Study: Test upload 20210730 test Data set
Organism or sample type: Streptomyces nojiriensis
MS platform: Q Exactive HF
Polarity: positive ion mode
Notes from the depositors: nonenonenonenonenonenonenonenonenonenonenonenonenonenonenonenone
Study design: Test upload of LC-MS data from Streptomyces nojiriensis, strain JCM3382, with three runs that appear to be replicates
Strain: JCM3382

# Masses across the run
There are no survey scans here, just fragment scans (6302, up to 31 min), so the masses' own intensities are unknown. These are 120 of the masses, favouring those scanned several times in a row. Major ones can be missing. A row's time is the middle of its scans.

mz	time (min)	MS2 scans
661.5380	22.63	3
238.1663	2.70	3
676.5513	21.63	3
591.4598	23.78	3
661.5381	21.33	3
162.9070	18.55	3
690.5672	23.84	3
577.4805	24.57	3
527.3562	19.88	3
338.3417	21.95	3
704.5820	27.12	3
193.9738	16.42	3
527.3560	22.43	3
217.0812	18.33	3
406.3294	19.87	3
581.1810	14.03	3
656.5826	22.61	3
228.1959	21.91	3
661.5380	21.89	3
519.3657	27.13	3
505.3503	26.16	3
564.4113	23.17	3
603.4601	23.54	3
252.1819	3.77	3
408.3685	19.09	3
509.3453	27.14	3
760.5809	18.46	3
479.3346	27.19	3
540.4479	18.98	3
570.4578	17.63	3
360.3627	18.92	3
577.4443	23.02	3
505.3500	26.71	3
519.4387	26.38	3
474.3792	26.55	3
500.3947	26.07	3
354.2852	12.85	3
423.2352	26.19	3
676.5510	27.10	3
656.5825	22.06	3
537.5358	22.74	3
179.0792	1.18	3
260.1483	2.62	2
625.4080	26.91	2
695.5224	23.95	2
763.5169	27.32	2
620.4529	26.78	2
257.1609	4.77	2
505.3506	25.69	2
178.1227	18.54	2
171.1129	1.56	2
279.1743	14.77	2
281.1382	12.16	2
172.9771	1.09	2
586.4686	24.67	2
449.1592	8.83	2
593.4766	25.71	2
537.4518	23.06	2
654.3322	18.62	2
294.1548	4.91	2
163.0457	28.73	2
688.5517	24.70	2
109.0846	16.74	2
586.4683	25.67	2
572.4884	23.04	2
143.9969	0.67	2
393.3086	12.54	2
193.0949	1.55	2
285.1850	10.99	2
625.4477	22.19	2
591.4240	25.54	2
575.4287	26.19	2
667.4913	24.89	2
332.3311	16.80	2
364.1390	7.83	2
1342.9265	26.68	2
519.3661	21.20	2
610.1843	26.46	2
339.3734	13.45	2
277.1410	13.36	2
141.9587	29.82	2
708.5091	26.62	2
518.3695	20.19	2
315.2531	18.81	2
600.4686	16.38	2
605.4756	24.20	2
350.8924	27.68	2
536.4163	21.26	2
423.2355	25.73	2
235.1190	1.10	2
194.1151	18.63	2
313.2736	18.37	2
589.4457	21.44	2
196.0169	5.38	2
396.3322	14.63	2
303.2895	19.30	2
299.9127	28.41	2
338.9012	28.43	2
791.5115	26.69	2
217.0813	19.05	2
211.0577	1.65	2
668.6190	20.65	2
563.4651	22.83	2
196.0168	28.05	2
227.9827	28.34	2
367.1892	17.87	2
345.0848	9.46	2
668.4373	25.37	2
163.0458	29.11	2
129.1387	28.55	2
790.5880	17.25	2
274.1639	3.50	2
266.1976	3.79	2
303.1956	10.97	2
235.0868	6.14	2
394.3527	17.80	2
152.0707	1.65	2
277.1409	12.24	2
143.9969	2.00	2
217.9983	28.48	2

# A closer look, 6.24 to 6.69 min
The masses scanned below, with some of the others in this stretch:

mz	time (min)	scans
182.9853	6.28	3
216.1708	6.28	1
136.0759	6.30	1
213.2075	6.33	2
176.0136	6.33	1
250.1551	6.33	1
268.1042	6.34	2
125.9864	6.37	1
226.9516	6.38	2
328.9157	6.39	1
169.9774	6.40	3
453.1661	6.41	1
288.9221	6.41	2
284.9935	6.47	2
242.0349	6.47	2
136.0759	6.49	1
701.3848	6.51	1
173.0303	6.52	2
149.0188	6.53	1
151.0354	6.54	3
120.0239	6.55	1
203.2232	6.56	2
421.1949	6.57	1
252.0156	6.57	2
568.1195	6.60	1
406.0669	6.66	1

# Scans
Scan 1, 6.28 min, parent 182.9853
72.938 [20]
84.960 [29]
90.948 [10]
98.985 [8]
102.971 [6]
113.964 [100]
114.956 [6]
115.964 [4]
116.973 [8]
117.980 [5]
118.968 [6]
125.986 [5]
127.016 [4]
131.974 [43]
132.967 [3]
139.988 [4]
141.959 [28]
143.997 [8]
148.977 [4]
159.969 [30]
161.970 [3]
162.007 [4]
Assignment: Reads as inorganic or metal-containing ion. Confidence 0.80.

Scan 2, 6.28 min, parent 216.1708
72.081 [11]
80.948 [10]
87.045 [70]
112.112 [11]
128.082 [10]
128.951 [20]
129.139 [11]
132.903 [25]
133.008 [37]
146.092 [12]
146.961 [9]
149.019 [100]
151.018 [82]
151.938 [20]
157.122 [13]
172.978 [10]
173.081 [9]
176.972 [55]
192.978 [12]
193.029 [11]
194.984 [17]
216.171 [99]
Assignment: By mass alone: 129.139 C7H17N2+, 128.082 C5H10N3O+, 112.112 C7H14N+, 87.045 C4H7O2+, 72.081 C4H10N+. No formula scored well. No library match.

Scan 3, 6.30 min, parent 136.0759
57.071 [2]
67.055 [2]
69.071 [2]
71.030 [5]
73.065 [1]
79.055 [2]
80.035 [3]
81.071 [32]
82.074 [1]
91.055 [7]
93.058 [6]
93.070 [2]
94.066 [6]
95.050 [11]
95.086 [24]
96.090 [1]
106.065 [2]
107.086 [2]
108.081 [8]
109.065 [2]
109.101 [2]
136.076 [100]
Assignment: Ion formula C8H10NO+; adduct and structure open. Confidence 0.96.
Peaks: 67.055: C5H7+ loss of C3H3NO | 69.071: C5H9+ loss of C3HNO | 79.055: C6H7+ loss of C2H3NO | 81.071: C6H9+ loss of C2HNO | 91.055: C7H7+ loss of CH3NO | 93.058: C6H7N+• | 93.070: C7H9+ loss of HNCO | 94.066: C6H8N+ loss of C2H2O | 95.050: C6H7O+ loss of C2H3N | 106.065: C7H8N+ loss of CH2O | 108.081: C7H10N+ loss of CO | 109.065: C7H9O+ loss of HCN | 136.076: C8H10NO+ (precursor)

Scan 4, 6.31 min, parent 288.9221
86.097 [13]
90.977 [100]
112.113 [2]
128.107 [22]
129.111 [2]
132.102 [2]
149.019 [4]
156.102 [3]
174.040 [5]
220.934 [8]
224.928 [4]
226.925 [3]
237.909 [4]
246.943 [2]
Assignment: Reads as inorganic or metal-containing ion. Confidence 0.80.

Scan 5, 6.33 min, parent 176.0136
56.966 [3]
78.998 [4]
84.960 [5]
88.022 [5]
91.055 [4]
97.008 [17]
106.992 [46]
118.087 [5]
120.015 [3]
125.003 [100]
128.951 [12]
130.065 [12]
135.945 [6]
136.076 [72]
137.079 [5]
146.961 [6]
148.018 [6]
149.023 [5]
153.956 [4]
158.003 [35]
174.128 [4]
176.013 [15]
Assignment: Neutral losses: H2O to 158.003. No formula scored well. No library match.

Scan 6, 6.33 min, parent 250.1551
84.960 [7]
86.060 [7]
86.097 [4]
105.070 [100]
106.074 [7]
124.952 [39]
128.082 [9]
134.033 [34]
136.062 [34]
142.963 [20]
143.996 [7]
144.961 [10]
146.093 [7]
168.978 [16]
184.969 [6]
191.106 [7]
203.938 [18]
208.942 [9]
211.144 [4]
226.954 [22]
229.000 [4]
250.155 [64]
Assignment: By mass alone: 146.093 C5H12N3O2+, 128.082 C5H10N3O+, 105.070 C8H9+, 86.060 C4H8NO+. No formula scored well. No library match.

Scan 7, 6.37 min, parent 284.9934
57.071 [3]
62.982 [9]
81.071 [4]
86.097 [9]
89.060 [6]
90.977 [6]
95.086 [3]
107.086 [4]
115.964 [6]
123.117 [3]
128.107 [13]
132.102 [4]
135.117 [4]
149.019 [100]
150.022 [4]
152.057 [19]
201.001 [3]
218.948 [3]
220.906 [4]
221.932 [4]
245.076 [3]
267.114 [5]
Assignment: No formula scored well. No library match.

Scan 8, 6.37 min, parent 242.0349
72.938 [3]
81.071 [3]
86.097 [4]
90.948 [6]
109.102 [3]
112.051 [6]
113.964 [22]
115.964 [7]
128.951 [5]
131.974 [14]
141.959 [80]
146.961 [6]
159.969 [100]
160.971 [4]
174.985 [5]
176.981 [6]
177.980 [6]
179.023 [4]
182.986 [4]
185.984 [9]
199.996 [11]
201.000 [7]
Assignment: Reads as inorganic or metal-containing ion. Confidence 0.80.

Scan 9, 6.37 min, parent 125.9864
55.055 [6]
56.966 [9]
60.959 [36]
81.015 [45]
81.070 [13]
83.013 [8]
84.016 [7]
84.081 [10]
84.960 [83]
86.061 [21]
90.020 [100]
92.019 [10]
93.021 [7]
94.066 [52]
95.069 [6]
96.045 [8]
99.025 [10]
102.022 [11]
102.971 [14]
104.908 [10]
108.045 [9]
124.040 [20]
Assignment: No formula scored well. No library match.

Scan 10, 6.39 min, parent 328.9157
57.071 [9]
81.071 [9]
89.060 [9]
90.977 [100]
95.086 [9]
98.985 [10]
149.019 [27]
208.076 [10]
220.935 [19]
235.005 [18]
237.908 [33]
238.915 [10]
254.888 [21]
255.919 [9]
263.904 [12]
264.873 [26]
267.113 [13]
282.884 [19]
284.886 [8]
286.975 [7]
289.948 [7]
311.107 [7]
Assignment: Reads as inorganic or metal-containing ion. Confidence 0.65.

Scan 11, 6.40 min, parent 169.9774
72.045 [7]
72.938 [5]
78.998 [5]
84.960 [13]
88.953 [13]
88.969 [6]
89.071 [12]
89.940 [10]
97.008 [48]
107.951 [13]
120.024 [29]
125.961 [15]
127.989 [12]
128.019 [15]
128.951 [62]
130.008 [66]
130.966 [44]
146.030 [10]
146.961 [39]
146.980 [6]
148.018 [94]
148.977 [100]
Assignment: Likely iron adduct ion: FeC4H6N2O2+. Confidence 0.97.

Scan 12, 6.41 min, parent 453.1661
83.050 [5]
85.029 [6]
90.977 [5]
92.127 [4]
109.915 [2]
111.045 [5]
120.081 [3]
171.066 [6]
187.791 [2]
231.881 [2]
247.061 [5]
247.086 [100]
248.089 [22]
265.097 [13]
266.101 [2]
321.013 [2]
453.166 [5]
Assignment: By mass alone: 171.066 C8H11O4+, 85.029 C4H5O2+, 83.050 C5H7O+. No formula scored well. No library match.

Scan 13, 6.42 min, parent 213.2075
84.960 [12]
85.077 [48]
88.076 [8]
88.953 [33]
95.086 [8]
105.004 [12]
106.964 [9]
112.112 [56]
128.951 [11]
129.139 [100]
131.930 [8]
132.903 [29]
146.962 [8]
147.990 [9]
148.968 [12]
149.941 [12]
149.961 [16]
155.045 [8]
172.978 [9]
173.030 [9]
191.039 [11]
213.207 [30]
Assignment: Tentative composition C11H25N4+. This spectrum alone may not be enough to confirm it. Confidence 0.82.
Peaks: 85.077: C4H9N2+ loss of C7H16N2 | 95.086: C7H11+ loss of C4H14N4 | 112.112: C7H14N+ loss of C4H11N3 | 129.139: C7H17N2+ loss of C4H8N2 | 213.207: C11H25N4+ (precursor)

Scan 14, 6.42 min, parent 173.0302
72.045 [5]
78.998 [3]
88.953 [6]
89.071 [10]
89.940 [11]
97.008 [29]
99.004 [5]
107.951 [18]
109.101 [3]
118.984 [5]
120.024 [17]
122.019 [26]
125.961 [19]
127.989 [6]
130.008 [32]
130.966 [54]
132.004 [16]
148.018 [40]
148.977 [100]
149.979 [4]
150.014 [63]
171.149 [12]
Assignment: No formula scored well. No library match.

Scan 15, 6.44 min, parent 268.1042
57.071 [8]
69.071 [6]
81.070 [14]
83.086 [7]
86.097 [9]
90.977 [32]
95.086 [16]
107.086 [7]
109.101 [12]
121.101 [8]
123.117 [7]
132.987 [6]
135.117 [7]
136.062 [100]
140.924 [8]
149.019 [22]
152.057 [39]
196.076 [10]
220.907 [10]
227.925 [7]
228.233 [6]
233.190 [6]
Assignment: Ion C10H14N5O4+, likely [M+H]+ of C10H13N5O4; structure open. Confidence 0.84.
Peaks: 57.071: C4H9+ | 69.071: C5H9+ loss of C5H5N5O4 | 81.070: C6H9+ loss of C4H5N5O4 | 83.086: C6H11+ loss of C4H3N5O4 | 95.086: C7H11+ loss of C3H3N5O4 | 136.062: C5H6N5+ loss of C5H8O4 | 152.057: C5H6N5O+ loss of C5H8O3

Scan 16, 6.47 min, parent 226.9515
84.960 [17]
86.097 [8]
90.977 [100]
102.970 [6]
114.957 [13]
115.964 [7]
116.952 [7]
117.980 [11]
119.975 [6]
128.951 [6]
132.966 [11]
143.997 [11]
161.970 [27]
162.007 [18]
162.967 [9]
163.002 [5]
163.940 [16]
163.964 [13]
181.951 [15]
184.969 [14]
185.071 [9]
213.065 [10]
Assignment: Reads as salt cluster ion. Confidence 0.80.

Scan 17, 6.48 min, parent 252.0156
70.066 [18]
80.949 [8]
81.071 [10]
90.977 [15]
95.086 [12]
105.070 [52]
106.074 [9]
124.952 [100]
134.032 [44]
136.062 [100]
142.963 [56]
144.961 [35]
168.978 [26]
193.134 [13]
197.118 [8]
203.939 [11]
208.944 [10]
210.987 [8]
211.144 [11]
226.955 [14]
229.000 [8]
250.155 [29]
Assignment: No formula scored well. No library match.

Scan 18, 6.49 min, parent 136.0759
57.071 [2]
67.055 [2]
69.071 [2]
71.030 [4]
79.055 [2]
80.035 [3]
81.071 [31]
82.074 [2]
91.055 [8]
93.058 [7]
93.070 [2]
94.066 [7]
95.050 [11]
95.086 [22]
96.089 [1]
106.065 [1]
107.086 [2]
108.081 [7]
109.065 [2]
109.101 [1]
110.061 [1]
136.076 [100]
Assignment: Ion formula C8H10NO+; adduct and structure open. Confidence 0.96.
Peaks: 67.055: C5H7+ loss of C3H3NO | 69.071: C5H9+ loss of C3HNO | 79.055: C6H7+ loss of C2H3NO | 81.071: C6H9+ loss of C2HNO | 91.055: C7H7+ loss of CH3NO | 93.058: C6H7N+• | 93.070: C7H9+ loss of HNCO | 94.066: C6H8N+ loss of C2H2O | 95.050: C6H7O+ loss of C2H3N | 106.065: C7H8N+ loss of CH2O | 108.081: C7H10N+ loss of CO | 109.065: C7H9O+ loss of HCN | 136.076: C8H10NO+ (precursor)

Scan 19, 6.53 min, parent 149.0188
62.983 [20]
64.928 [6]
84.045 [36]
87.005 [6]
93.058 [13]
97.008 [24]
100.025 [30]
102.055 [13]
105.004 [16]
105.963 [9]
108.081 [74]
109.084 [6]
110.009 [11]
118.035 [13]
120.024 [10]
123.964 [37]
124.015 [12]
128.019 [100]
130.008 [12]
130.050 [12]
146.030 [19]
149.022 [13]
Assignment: No formula scored well. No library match.

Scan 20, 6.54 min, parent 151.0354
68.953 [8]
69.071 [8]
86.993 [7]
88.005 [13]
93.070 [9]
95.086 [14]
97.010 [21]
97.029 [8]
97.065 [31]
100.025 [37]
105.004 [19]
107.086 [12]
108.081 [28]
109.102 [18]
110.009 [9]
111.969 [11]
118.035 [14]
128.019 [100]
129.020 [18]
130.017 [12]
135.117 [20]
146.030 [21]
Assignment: By mass alone: 97.029 C5H5O2+. No formula scored well. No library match.

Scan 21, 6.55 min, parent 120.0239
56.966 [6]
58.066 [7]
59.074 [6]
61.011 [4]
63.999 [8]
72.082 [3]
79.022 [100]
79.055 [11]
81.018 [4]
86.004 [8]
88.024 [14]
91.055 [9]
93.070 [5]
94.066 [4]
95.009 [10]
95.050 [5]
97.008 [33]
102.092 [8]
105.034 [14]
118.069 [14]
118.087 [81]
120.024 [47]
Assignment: No formula scored well. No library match.

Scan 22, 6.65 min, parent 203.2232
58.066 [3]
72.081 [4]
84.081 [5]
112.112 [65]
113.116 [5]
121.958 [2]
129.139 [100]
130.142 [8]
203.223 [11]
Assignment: Ion C10H27N4+, likely [M+H]+ of C10H26N4; structure open. Confidence 0.99. Likely class: Organonitrogen compounds.
Peaks: 84.081: C5H10N+ | 129.139: C7H17N2+ loss of C3H10N2 | 203.223: C10H27N4+ (precursor)

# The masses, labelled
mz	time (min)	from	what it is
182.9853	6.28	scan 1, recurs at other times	probably an inorganic or metal-containing ion (perhaps background, or a peak's tail)
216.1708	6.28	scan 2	no label
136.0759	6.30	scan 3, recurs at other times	C8H10NO+ (perhaps background, or a peak's tail)
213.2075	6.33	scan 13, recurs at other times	tentatively C11H25N4+ (perhaps background, or a peak's tail)
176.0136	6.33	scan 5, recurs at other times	no label (perhaps background, or a peak's tail)
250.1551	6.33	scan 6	no label
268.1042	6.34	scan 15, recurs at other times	probably C10H13N5O4 [M+H]+ (perhaps background, or a peak's tail)
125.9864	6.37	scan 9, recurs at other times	no label (perhaps background, or a peak's tail)
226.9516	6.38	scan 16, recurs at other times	probably a salt cluster ion (perhaps background, or a peak's tail)
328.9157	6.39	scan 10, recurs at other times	probably an inorganic or metal-containing ion (perhaps background, or a peak's tail)
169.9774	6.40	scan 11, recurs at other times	probably an iron adduct ion (perhaps background, or a peak's tail)
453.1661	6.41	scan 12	no label
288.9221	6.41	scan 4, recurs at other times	probably an inorganic or metal-containing ion (perhaps background, or a peak's tail)
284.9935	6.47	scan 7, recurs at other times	no label (perhaps background, or a peak's tail)
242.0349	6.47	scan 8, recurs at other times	probably an inorganic or metal-containing ion (perhaps background, or a peak's tail)
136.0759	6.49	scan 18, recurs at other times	C8H10NO+ (perhaps background, or a peak's tail)
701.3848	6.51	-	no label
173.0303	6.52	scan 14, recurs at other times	no label (perhaps background, or a peak's tail)
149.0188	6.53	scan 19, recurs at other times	no label (perhaps background, or a peak's tail)
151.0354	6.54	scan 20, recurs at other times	no label (perhaps background, or a peak's tail)
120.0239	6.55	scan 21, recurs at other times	no label (perhaps background, or a peak's tail)
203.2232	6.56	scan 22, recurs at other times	probably C10H26N4 [M+H]+ (perhaps background, or a peak's tail)
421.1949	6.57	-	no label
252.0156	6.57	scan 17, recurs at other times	no label (perhaps background, or a peak's tail)
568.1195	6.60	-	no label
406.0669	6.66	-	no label